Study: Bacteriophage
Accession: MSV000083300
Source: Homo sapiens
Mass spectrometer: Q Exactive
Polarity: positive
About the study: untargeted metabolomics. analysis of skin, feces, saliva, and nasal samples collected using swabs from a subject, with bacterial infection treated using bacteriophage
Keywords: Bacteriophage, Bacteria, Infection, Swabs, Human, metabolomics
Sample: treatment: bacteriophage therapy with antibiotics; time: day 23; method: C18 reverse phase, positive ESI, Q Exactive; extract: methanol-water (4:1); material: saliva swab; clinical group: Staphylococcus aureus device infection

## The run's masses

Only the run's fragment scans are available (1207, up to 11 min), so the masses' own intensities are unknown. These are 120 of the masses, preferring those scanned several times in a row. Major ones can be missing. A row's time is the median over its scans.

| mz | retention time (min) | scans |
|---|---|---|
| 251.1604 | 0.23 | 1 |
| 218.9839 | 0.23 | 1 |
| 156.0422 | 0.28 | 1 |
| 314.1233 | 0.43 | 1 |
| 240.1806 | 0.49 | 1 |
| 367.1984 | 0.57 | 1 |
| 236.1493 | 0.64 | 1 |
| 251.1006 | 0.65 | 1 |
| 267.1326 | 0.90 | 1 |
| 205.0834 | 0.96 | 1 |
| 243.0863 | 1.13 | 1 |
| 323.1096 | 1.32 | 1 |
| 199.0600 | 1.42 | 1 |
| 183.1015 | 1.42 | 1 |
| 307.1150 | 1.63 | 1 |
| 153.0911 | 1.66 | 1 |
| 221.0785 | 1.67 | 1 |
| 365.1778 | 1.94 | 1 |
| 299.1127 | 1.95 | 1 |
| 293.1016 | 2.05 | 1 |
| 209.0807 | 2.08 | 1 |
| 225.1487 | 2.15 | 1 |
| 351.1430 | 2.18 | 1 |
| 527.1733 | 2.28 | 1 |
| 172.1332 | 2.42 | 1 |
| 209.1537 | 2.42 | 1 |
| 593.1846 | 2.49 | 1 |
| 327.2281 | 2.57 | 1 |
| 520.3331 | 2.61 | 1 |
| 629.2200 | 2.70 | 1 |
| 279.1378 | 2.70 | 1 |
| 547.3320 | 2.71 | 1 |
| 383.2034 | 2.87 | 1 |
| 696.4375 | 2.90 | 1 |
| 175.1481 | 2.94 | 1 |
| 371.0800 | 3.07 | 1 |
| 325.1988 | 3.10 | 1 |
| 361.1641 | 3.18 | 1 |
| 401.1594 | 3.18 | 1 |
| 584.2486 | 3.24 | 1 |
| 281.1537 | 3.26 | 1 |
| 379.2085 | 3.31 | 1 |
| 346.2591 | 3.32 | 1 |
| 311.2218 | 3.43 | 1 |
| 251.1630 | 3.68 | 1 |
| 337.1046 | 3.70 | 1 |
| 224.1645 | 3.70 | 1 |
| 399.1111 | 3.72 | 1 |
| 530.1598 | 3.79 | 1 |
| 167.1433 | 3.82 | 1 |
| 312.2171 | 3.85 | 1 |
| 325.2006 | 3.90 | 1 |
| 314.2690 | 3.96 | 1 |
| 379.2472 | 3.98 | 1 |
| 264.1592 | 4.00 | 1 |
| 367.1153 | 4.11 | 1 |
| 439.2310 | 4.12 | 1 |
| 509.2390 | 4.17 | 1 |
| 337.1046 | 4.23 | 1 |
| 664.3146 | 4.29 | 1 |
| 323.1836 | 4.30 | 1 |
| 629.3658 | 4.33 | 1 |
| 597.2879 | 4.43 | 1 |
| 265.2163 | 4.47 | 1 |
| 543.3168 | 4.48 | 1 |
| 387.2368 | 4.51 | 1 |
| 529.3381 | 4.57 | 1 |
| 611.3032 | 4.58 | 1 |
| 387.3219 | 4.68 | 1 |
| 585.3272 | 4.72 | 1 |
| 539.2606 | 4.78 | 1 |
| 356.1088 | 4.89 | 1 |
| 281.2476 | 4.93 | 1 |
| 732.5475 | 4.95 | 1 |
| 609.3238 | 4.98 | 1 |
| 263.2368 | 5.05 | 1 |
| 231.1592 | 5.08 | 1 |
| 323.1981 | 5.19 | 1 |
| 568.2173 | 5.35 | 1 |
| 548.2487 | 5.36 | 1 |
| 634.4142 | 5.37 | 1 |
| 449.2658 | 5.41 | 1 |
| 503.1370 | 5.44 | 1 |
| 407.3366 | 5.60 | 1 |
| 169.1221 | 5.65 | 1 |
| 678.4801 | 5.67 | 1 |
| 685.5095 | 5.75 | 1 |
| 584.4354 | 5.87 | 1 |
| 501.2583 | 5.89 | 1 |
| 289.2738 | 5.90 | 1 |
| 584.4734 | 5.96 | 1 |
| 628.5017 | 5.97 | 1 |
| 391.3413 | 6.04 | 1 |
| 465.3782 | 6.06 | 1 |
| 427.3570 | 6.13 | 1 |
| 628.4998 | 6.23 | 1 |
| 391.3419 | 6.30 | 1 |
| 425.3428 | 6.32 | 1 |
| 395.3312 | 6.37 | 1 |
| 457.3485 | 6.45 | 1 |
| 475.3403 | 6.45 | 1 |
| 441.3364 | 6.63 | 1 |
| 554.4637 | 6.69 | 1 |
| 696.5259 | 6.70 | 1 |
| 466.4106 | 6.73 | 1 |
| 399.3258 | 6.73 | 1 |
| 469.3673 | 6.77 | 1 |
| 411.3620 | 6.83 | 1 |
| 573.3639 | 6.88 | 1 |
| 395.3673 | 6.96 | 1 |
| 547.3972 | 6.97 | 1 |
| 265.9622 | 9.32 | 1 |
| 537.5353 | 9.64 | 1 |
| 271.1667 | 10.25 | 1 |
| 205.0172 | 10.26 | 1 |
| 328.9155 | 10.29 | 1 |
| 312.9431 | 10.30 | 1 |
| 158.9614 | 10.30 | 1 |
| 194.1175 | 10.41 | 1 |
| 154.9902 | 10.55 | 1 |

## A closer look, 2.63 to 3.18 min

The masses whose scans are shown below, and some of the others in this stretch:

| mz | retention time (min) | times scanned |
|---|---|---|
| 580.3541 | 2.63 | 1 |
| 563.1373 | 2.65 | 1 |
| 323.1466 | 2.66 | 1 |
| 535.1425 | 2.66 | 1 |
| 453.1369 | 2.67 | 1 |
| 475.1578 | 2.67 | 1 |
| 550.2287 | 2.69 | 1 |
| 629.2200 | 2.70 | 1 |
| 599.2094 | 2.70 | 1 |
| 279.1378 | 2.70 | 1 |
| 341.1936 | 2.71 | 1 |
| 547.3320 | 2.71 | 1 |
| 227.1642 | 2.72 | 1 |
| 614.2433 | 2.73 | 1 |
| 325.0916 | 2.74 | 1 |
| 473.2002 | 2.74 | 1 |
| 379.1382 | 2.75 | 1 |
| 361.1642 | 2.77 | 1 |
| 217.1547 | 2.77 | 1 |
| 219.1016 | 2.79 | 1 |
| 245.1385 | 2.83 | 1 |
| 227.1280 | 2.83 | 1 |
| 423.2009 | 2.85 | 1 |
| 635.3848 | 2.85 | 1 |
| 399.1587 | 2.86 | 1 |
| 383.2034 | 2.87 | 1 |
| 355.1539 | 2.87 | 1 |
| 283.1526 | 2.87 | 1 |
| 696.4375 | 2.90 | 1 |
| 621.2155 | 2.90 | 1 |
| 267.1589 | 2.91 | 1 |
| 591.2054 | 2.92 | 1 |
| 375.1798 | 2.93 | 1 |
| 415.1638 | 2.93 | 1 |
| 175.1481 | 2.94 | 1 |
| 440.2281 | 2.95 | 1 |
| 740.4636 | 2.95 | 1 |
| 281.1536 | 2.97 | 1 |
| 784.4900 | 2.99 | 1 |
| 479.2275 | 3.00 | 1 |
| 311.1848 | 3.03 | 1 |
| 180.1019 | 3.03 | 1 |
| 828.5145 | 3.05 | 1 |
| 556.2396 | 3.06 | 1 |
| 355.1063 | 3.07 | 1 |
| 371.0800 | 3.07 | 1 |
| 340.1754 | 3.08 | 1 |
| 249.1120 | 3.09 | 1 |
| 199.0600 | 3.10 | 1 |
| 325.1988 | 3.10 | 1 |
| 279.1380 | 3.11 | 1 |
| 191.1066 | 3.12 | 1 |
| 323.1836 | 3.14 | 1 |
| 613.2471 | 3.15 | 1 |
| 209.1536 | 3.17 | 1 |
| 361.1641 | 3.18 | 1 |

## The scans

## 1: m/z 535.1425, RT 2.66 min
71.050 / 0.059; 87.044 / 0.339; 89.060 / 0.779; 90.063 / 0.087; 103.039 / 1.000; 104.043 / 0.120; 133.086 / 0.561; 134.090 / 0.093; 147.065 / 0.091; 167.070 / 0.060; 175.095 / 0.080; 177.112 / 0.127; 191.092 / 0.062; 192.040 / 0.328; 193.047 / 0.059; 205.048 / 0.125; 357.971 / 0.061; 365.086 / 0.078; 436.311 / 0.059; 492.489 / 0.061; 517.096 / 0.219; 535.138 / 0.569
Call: Small ions: 147.065 C6H11O4+, 133.086 C6H13O3+, 103.039 C4H7O3+, 89.060 C4H9O2+, 87.044 C4H7O2+. Often a marker: 133.086 (polyethylene glycol unit), 89.060 (polyethylene glycol unit); isomers are possible.

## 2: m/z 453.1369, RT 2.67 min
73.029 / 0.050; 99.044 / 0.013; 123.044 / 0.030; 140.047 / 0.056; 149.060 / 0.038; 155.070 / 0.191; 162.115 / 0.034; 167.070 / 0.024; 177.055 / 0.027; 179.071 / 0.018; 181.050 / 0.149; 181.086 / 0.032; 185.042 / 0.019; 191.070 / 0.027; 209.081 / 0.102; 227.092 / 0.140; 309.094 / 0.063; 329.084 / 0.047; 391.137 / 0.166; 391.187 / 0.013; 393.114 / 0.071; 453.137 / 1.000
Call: Ion formula probably C19H26NaO11+. Confidence 0.80.
Fragment ions: 73.029 C3H5O2+; 99.044 C5H7O2+; 123.044 C7H7O2+; 140.047 C7H8O3+•; 149.060 C9H9O2+; 155.070 C8H11O3+; 167.070 C9H11O3+; 177.055 C10H9O3+; 179.071 C10H11O3+; 181.050 C9H9O4+; 181.086 C10H13O3+; 185.042 C6H10NaO5+; 191.070 C11H11O3+; 209.081 C11H13O4+; 227.092 C11H15O5+; 309.094 C13H18NaO7+; 329.084 C12H18NaO9+; 391.137 C18H24NaO8+; 393.114 C17H22NaO9+; 453.137 precursor

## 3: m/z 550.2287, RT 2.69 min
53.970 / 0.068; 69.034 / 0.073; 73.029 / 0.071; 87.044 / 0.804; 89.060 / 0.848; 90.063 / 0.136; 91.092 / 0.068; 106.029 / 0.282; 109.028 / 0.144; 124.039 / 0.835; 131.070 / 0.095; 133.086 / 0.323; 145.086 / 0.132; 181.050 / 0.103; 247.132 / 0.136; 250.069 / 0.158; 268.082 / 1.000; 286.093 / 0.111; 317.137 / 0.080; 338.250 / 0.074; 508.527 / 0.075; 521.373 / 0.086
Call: Likely formula C27H35NO11 ([M+H]+, ion C27H36NO11+). Confidence 0.87.
Fragment ions: 69.034 C4H5O+; 73.029 C3H5O2+; 87.044 C4H7O2+; 89.060 C4H9O2+; 106.029 C6H4NO+; 109.028 C6H5O2+; 124.039 C6H6NO2+; 131.070 C6H11O3+; 133.086 C6H13O3+; 145.086 C7H13O3+; 181.050 C9H9O4+; 247.132 C15H19O3+; 268.082 C12H14NO6+; 286.093 C12H16NO7+

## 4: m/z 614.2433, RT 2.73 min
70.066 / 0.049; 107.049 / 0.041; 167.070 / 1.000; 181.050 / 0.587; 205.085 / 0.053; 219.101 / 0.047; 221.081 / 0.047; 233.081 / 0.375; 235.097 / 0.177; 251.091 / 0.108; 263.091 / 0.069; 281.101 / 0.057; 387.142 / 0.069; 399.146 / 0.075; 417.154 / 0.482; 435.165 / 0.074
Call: Tentatively COc1cc(C(=O)C2COC(c3cc(OC)c(OC4OC(CO)C(O)C(O)C4O)c(OC)c3)C2CO)cc(OC)c1O or a related isomer (C28H36O14, [M+NH4]+). Confidence 0.51.
Fragment ions: 107.049 C7H7O+; 167.070 C9H11O3+; 181.050 C9H9O4+; 205.085 C12H13O3+; 219.101 C13H15O3+; 221.081 C12H13O4+; 233.081 C13H13O4+; 235.097 C13H15O4+; 251.091 C13H15O5+; 263.091 C14H15O5+; 281.101 C14H17O6+; 417.154 C22H25O8+; 435.165 C22H27O9+

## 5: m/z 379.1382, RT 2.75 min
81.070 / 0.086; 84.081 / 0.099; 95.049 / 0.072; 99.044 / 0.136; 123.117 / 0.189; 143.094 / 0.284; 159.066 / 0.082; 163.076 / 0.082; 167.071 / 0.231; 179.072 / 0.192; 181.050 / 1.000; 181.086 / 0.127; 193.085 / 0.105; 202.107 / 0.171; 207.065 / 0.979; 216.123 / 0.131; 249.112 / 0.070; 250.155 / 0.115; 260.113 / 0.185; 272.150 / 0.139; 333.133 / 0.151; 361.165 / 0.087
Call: Likely formula C19H22O8 ([M+H]+, ion C19H23O8+). This scan alone may not settle the call. Confidence 0.86.
Fragment ions: 81.070 C6H9+; 95.049 C6H7O+; 99.044 C5H7O2+; 123.117 C9H15+; 159.066 C7H11O4+; 163.076 C10H11O2+; 167.071 C9H11O3+; 181.050 C9H9O4+; 181.086 C10H13O3+; 193.085 C11H13O3+; 207.065 C11H11O4+; 249.112 C14H17O4+; 333.133 C18H21O6+
Structure candidates for C19H22O8 [M+H]+, most likely first: COc1cc(C(=O)C(CO)c2cc(OC)c(O)c(OC)c2)cc(OC)c1O: 0.15; COc1cc(C(=O)C(CO)Oc2c(OC)cccc2OC)cc(OC)c1O: 0.06; none of these: 0.79

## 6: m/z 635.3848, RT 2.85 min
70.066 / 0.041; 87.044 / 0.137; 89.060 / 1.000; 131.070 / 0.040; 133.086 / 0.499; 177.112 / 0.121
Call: [M+H]+ of C28H58O15, probably HO-PEG14-OH, OCCOCCOCCOCCOCCOCCOCCOCCOCCOCCOCCOCCOCCOCCO. Confidence 0.83.
Fragment ions: 87.044 C4H7O2+; 89.060 C4H9O2+ (piece *CCOCCO); 131.070 C6H11O3+; 133.086 C6H13O3+ (piece *CCOCCOCCO); 177.112 C8H17O4+ (piece *CCOCCOCCOCCO)
Structure candidates for C28H58O15 [M+H]+, most likely first: HO-PEG14-OH, OCCOCCOCCOCCOCCOCCOCCOCCOCCOCCOCCOCCOCCOCCO: 0.83; none of these: 0.17

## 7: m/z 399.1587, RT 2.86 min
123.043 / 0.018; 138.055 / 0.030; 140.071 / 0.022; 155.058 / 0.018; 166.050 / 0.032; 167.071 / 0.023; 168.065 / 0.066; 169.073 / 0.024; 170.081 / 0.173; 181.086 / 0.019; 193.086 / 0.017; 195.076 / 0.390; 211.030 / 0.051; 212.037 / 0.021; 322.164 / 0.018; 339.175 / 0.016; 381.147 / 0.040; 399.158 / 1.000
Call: Mass differences fit H2O to 381.147. Tentative formulas, best first: C18H27N2O6S+ 0.84. The first would be C18H26N2O6S as [M+H]+. Under C18H27N2O6S+: fragments: 381.147 C18H25N2O5S+, 322.164 C17H24NO5+, 212.037 C9H10NO3S+, 195.076 C9H11N2O3+, 193.086 C11H13O3+, 181.086 C10H13O3+, 170.081 C8H12NO3+, 168.065 C8H10NO3+, 167.071 C9H11O3+, 166.050 C8H8NO3+, 140.071 C7H10NO2+, 138.055 C7H8NO2+.

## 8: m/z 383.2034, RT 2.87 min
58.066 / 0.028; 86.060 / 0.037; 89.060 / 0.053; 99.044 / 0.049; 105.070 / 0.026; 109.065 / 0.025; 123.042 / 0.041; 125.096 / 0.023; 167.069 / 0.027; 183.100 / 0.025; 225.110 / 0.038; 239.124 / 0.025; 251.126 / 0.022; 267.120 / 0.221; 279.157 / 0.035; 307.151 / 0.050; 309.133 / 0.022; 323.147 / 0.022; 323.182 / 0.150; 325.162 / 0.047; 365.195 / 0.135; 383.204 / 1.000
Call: Likely formula C18H32O7 ([M+Na]+, ion C18H32NaO7+). Confidence 0.74.
Fragment ions: 89.060 C4H9O2+; 99.044 C5H7O2+; 105.070 C8H9+; 109.065 C7H9O+; 123.042 C5H8NaO2+; 125.096 C8H13O+; 167.069 C7H12NaO3+; 183.100 C8H16NaO3+; 225.110 C10H18NaO4+; 251.126 C12H20NaO4+; 267.120 C12H20NaO5+; 279.157 C14H24NaO4+; 307.151 C15H24NaO5+; 323.147 C15H24NaO6+; 323.182 C16H28NaO5+; 325.162 C15H26NaO6+; 365.195 C18H30NaO6+; 383.204 precursor

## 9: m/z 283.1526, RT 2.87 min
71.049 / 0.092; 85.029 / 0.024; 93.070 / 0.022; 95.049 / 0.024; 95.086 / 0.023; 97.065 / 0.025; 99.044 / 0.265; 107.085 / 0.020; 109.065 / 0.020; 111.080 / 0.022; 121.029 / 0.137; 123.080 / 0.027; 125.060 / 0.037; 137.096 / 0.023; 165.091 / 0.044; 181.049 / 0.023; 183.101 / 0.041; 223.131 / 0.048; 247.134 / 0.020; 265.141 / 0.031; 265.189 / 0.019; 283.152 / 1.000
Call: Mass differences fit C2H4O2 to 223.131. Small ions: 137.096 C9H13O+, 125.060 C7H9O2+, 123.080 C8H11O+, 111.080 C7H11O+, 109.065 C7H9O+, 107.085 C8H11+, 99.044 C5H7O2+, 97.065 C6H9O+, 95.086 C7H11+, 95.049 C6H7O+, 93.070 C7H9+, 85.029 C4H5O2+, 71.049 C4H7O+.

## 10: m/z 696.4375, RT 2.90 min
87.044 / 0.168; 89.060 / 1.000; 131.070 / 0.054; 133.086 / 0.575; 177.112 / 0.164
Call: [M+NH4]+ of C30H62O16, probably HO-PEG15-OH, OCCOCCOCCOCCOCCOCCOCCOCCOCCOCCOCCOCCOCCOCCOCCO. Confidence 0.89.
Fragment ions: 87.044 C4H7O2+; 89.060 C4H9O2+ (piece *CCOCCO); 131.070 C6H11O3+; 133.086 C6H13O3+ (piece *CCOCCOCCO); 177.112 C8H17O4+ (piece *CCOCCOCCOCCO)
Structure candidates for C30H62O16 [M+NH4]+, most likely first: HO-PEG15-OH, OCCOCCOCCOCCOCCOCCOCCOCCOCCOCCOCCOCCOCCOCCOCCO: 0.89; none of these: 0.11

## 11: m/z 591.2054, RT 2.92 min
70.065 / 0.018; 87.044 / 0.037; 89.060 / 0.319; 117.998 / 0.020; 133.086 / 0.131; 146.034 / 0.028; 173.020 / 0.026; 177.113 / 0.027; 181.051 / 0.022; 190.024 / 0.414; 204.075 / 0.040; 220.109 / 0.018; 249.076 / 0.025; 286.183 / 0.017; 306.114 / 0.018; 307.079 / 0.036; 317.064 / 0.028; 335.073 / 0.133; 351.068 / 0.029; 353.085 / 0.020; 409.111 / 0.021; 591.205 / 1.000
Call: Tentatively COc1cc(C(=O)OCC2OC(OCC(CO)Oc3ccc(CCCO)cc3OC)C(O)C(O)C2O)ccc1O or a related isomer (C27H36O13, [M+Na]+). Confidence 0.51.
Fragment ions: 87.044 C4H7O2+; 89.060 C4H9O2+; 133.086 C6H13O3+; 173.020 C8H6NaO3+; 177.113 C8H17O4+; 181.051 C9H9O4+; 190.024 C8H7NaO4+•; 249.076 C13H13O5+; 307.079 C13H16NaO7+; 317.064 C14H14NaO7+; 335.073 C14H16NaO8+; 351.068 C14H16NaO9+; 353.085 C14H18NaO9+; 409.111 C17H22NaO10+; 591.205 precursor

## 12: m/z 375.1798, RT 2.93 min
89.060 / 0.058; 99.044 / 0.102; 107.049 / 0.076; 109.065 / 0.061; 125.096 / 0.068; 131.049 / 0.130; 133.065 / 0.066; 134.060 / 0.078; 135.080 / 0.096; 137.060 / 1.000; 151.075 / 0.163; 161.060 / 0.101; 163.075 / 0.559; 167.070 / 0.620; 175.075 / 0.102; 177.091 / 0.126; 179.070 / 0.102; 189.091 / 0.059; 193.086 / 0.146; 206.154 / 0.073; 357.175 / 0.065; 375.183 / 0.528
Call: Tentative formulas, best first: C21H27O6+ 0.79. Under C21H27O6+: fragments: 193.086 C11H13O3+, 189.091 C12H13O2+, 179.070 C10H11O3+, 177.091 C11H13O2+, 175.075 C11H11O2+, 167.070 C9H11O3+, 163.075 C10H11O2+, 161.060 C10H9O2+, 151.075 C9H11O2+, 137.060 C8H9O2+, 135.080 C9H11O+, 133.065 C9H9O+, 131.049 C9H7O+, 125.096 C8H13O+, 109.065 C7H9O+, 107.049 C7H7O+, 99.044 C5H7O2+. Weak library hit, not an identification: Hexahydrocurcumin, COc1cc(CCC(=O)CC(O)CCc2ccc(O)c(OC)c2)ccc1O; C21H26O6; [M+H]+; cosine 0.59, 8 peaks. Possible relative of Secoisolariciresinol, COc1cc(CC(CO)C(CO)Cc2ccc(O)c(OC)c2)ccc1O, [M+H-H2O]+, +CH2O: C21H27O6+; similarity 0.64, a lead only.

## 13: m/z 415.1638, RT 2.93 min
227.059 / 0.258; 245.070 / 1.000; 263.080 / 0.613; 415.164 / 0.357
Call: Not annotated.

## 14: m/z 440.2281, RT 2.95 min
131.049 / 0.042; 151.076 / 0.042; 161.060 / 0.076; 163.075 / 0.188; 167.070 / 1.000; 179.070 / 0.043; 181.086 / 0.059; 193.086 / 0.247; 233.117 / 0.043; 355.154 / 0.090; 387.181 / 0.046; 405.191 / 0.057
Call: Tentatively 5,5'-Dimethoxysecoisolariciresinol, COc1cc(CC(CO)C(CO)Cc2cc(OC)c(O)c(OC)c2)cc(OC)c1O (C22H30O8, [M+NH4]+). Confidence 0.54.
Fragment ions: 131.049 C9H7O+; 151.076 C9H11O2+; 161.060 C10H9O2+; 163.075 C10H11O2+; 167.070 C9H11O3+; 179.070 C10H11O3+; 181.086 C10H13O3+; 193.086 C11H13O3+; 233.117 C14H17O3+; 355.154 C21H23O5+; 387.181 C22H27O6+; 405.191 C22H29O7+
Structure candidates for C22H30O8 [M+NH4]+, most likely first: 5,5'-Dimethoxysecoisolariciresinol, COc1cc(CC(CO)C(CO)Cc2cc(OC)c(O)c(OC)c2)cc(OC)c1O: 0.54; none of these: 0.46

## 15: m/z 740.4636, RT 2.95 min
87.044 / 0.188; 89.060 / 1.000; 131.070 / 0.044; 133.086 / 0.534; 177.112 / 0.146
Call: [M+NH4]+ of C32H66O17, probably HO-PEG16-OH, OCCOCCOCCOCCOCCOCCOCCOCCOCCOCCOCCOCCOCCOCCOCCOCCO. Confidence 0.84. Likely class: Organooxygen compounds.
Fragment ions: 87.044 C4H7O2+; 89.060 C4H9O2+ (piece *CCOCCO); 131.070 C6H11O3+; 133.086 C6H13O3+ (piece *CCOCCOCCO); 177.112 C8H17O4+ (piece *CCOCCOCCOCCO)
Structure candidates for C32H66O17 [M+NH4]+, most likely first: HO-PEG16-OH, OCCOCCOCCOCCOCCOCCOCCOCCOCCOCCOCCOCCOCCOCCOCCOCCO: 0.84; none of these: 0.16

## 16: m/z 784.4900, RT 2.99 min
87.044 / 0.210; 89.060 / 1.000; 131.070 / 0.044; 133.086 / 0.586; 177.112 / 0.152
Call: [M+NH4]+ of C34H70O18, probably HO-PEG17-OH, OCCOCCOCCOCCOCCOCCOCCOCCOCCOCCOCCOCCOCCOCCOCCOCCOCCO. Confidence 0.87.
Fragment ions: 87.044 C4H7O2+; 89.060 C4H9O2+ (piece *CCOCCO); 131.070 C6H11O3+; 133.086 C6H13O3+ (piece *CCOCCOCCO); 177.112 C8H17O4+ (piece *CCOCCOCCOCCO)
Structure candidates for C34H70O18 [M+NH4]+, most likely first: HO-PEG17-OH, OCCOCCOCCOCCOCCOCCOCCOCCOCCOCCOCCOCCOCCOCCOCCOCCOCCO: 0.87; none of these: 0.13

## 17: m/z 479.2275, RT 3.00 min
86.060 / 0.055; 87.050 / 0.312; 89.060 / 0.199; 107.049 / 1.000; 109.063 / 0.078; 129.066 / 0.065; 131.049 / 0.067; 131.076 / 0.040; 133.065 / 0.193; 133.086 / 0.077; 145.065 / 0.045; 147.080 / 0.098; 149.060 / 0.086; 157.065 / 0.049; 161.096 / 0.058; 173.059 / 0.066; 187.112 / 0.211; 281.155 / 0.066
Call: Tentatively OCC1OC(OC(CCc2ccc(O)cc2)CC(O)CCc2ccc(O)cc2)C(O)C(O)C1O or a related isomer (C25H34O9, [M+H]+). This scan alone may not settle the call. Confidence 0.56.
Fragment ions: 89.060 C4H9O2+; 107.049 C7H7O+; 131.049 C9H7O+; 133.065 C9H9O+; 133.086 C6H13O3+; 145.065 C10H9O+; 147.080 C10H11O+; 149.060 C9H9O2+; 157.065 C11H9O+; 161.096 C11H13O+; 173.059 C11H9O2+; 187.112 C13H15O+

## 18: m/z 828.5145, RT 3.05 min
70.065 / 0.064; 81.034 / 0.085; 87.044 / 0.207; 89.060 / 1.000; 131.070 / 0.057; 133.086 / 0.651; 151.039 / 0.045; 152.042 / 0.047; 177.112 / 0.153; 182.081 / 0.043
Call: Tentatively OCCOCCOCCOCCOCCOCCOCCOCCOCCOCCOCCOCCOCCOCCOCCOCCOCCOCCO (C36H74O19, [M+NH4]+). Confidence 0.69.
Fragment ions: 81.034 C5H5O+; 87.044 C4H7O2+; 89.060 C4H9O2+; 131.070 C6H11O3+; 133.086 C6H13O3+; 151.039 C8H7O3+; 177.112 C8H17O4+; 182.081 C9H12NO3+
Structure candidates for C36H74O19 [M+NH4]+, most likely first: OCCOCCOCCOCCOCCOCCOCCOCCOCCOCCOCCOCCOCCOCCOCCOCCOCCOCCO: 0.69; none of these: 0.31

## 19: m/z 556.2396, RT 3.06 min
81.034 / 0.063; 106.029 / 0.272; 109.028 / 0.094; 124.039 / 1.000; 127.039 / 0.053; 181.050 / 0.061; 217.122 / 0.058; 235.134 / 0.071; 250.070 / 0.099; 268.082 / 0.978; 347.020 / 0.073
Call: Small ions: 127.039 C6H7O3+, 124.039 C6H6NO2+, 109.028 C6H5O2+, 81.034 C5H5O+.

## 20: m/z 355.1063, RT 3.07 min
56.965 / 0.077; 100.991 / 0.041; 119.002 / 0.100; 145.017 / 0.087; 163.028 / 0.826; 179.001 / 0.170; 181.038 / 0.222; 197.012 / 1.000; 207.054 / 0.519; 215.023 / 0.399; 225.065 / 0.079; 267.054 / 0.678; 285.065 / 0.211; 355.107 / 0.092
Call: Likely metal adduct ion. Confidence 0.88.

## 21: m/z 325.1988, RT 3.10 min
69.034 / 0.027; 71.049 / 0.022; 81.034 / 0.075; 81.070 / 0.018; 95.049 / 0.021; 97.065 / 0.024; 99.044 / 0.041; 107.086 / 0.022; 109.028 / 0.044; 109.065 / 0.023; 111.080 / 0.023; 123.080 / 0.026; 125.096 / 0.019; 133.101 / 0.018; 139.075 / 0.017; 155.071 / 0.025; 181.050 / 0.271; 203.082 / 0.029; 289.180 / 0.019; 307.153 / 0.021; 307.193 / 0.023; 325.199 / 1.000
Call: Small ions: 133.101 C10H13+, 125.096 C8H13O+, 123.080 C8H11O+, 111.080 C7H11O+, 109.065 C7H9O+, 109.028 C6H5O2+, 107.086 C8H11+, 99.044 C5H7O2+, 97.065 C6H9O+, 95.049 C6H7O+, 81.070 C6H9+, 81.034 C5H5O+, 71.049 C4H7O+, 69.034 C4H5O+.

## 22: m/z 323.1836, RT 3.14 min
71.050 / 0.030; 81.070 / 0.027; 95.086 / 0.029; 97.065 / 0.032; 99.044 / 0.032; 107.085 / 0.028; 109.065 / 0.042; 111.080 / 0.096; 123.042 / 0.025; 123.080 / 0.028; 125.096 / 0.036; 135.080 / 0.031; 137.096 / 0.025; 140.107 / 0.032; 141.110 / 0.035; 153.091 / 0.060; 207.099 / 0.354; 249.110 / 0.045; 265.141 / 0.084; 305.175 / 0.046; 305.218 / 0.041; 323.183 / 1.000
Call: Small ions: 140.107 C8H14NO+, 137.096 C9H13O+, 135.080 C9H11O+, 125.096 C8H13O+, 123.080 C8H11O+, 111.080 C7H11O+, 109.065 C7H9O+, 107.085 C8H11+, 99.044 C5H7O2+, 97.065 C6H9O+, 95.086 C7H11+, 81.070 C6H9+, 71.050 C4H7O+.

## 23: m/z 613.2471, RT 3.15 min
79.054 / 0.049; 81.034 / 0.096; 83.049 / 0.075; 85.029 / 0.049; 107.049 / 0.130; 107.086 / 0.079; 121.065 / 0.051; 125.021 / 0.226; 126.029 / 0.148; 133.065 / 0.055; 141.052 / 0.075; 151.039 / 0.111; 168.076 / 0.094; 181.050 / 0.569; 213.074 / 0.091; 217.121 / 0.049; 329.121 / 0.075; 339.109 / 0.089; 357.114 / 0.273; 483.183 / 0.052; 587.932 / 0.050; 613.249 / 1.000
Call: Small ions: 121.065 C8H9O+, 107.086 C8H11+, 107.049 C7H7O+, 85.029 C4H5O2+, 83.049 C5H7O+, 81.034 C5H5O+, 79.054 C6H7+.

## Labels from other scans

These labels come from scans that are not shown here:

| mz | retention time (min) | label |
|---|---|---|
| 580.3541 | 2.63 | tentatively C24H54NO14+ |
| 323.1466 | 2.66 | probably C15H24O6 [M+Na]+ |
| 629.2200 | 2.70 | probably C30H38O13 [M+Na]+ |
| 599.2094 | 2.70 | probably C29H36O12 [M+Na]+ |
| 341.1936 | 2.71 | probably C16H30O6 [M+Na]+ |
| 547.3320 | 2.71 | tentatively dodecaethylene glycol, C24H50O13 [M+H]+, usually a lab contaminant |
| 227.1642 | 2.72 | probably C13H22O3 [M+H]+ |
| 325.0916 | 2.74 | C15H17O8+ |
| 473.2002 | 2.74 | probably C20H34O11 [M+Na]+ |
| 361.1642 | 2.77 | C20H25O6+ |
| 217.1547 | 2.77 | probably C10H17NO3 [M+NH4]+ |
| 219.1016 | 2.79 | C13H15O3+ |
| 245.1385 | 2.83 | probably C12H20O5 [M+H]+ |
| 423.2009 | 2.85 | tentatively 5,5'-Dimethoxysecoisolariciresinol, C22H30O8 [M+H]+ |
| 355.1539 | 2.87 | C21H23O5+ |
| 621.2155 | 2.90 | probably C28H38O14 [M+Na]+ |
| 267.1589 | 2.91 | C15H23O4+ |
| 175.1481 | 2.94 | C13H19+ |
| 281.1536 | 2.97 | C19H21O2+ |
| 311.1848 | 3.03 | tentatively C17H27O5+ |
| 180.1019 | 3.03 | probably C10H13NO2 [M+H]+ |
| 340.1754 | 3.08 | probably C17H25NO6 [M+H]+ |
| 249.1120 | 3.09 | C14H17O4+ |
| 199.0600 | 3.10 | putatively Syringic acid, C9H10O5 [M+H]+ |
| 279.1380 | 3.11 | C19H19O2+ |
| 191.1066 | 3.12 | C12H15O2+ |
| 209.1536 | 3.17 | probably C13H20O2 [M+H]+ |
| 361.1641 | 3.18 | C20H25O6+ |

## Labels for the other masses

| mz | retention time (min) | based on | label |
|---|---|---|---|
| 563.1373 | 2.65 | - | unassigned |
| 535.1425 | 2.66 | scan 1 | unassigned |
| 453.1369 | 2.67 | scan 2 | tentatively C19H26NaO11+ |
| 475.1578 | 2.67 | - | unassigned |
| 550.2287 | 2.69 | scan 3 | probably C27H35NO11 [M+H]+ |
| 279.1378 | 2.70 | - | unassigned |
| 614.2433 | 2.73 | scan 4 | tentatively COc1cc(C(=O)C2COC(c3cc(OC)c(OC4OC(CO)C(O)C(O)C4O)c(OC)c3)C2CO)cc(OC)c1O or an isomer, C28H36O14 [M+NH4]+ |
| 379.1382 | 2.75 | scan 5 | probably C19H22O8 [M+H]+ |
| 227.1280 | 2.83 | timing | probably [M+H-H2O]+ of the molecule that gives 245.1385 (C12H20O5) |
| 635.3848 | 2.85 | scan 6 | likely HO-PEG14-OH, C28H58O15 [M+H]+, usually a lab contaminant |
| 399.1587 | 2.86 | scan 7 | unassigned |
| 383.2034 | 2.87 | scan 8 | probably C18H32O7 [M+Na]+ |
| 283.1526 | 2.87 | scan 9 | unassigned |
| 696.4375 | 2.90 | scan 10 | likely HO-PEG15-OH, C30H62O16 [M+NH4]+, usually a lab contaminant |
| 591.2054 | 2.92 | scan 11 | tentatively COc1cc(C(=O)OCC2OC(OCC(CO)Oc3ccc(CCCO)cc3OC)C(O)C(O)C2O)ccc1O or an isomer, C27H36O13 [M+Na]+ |
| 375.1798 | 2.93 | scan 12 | unassigned |
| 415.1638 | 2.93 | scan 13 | unassigned |
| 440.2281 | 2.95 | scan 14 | tentatively 5,5'-Dimethoxysecoisolariciresinol, C22H30O8 [M+NH4]+ |
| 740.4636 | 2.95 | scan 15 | likely HO-PEG16-OH, C32H66O17 [M+NH4]+, usually a lab contaminant |
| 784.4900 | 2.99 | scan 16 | likely HO-PEG17-OH, C34H70O18 [M+NH4]+, usually a lab contaminant |
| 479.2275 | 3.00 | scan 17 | tentatively OCC1OC(OC(CCc2ccc(O)cc2)CC(O)CCc2ccc(O)cc2)C(O)C(O)C1O or an isomer, C25H34O9 [M+H]+ |
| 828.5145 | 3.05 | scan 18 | tentatively OCCOCCOCCOCCOCCOCCOCCOCCOCCOCCOCCOCCOCCOCCOCCOCCOCCOCCO, C36H74O19 [M+NH4]+, usually a lab contaminant |
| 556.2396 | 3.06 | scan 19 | unassigned |
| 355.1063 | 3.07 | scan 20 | probably a metal adduct ion |
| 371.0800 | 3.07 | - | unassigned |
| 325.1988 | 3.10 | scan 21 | unassigned |
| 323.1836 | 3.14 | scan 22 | unassigned |
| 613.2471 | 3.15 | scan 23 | unassigned |

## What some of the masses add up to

- At 2.83 min, 2 masses probably come from one molecule, C12H20O5: 245.1385 [M+H]+ and 227.1280 [M+H-H2O]+.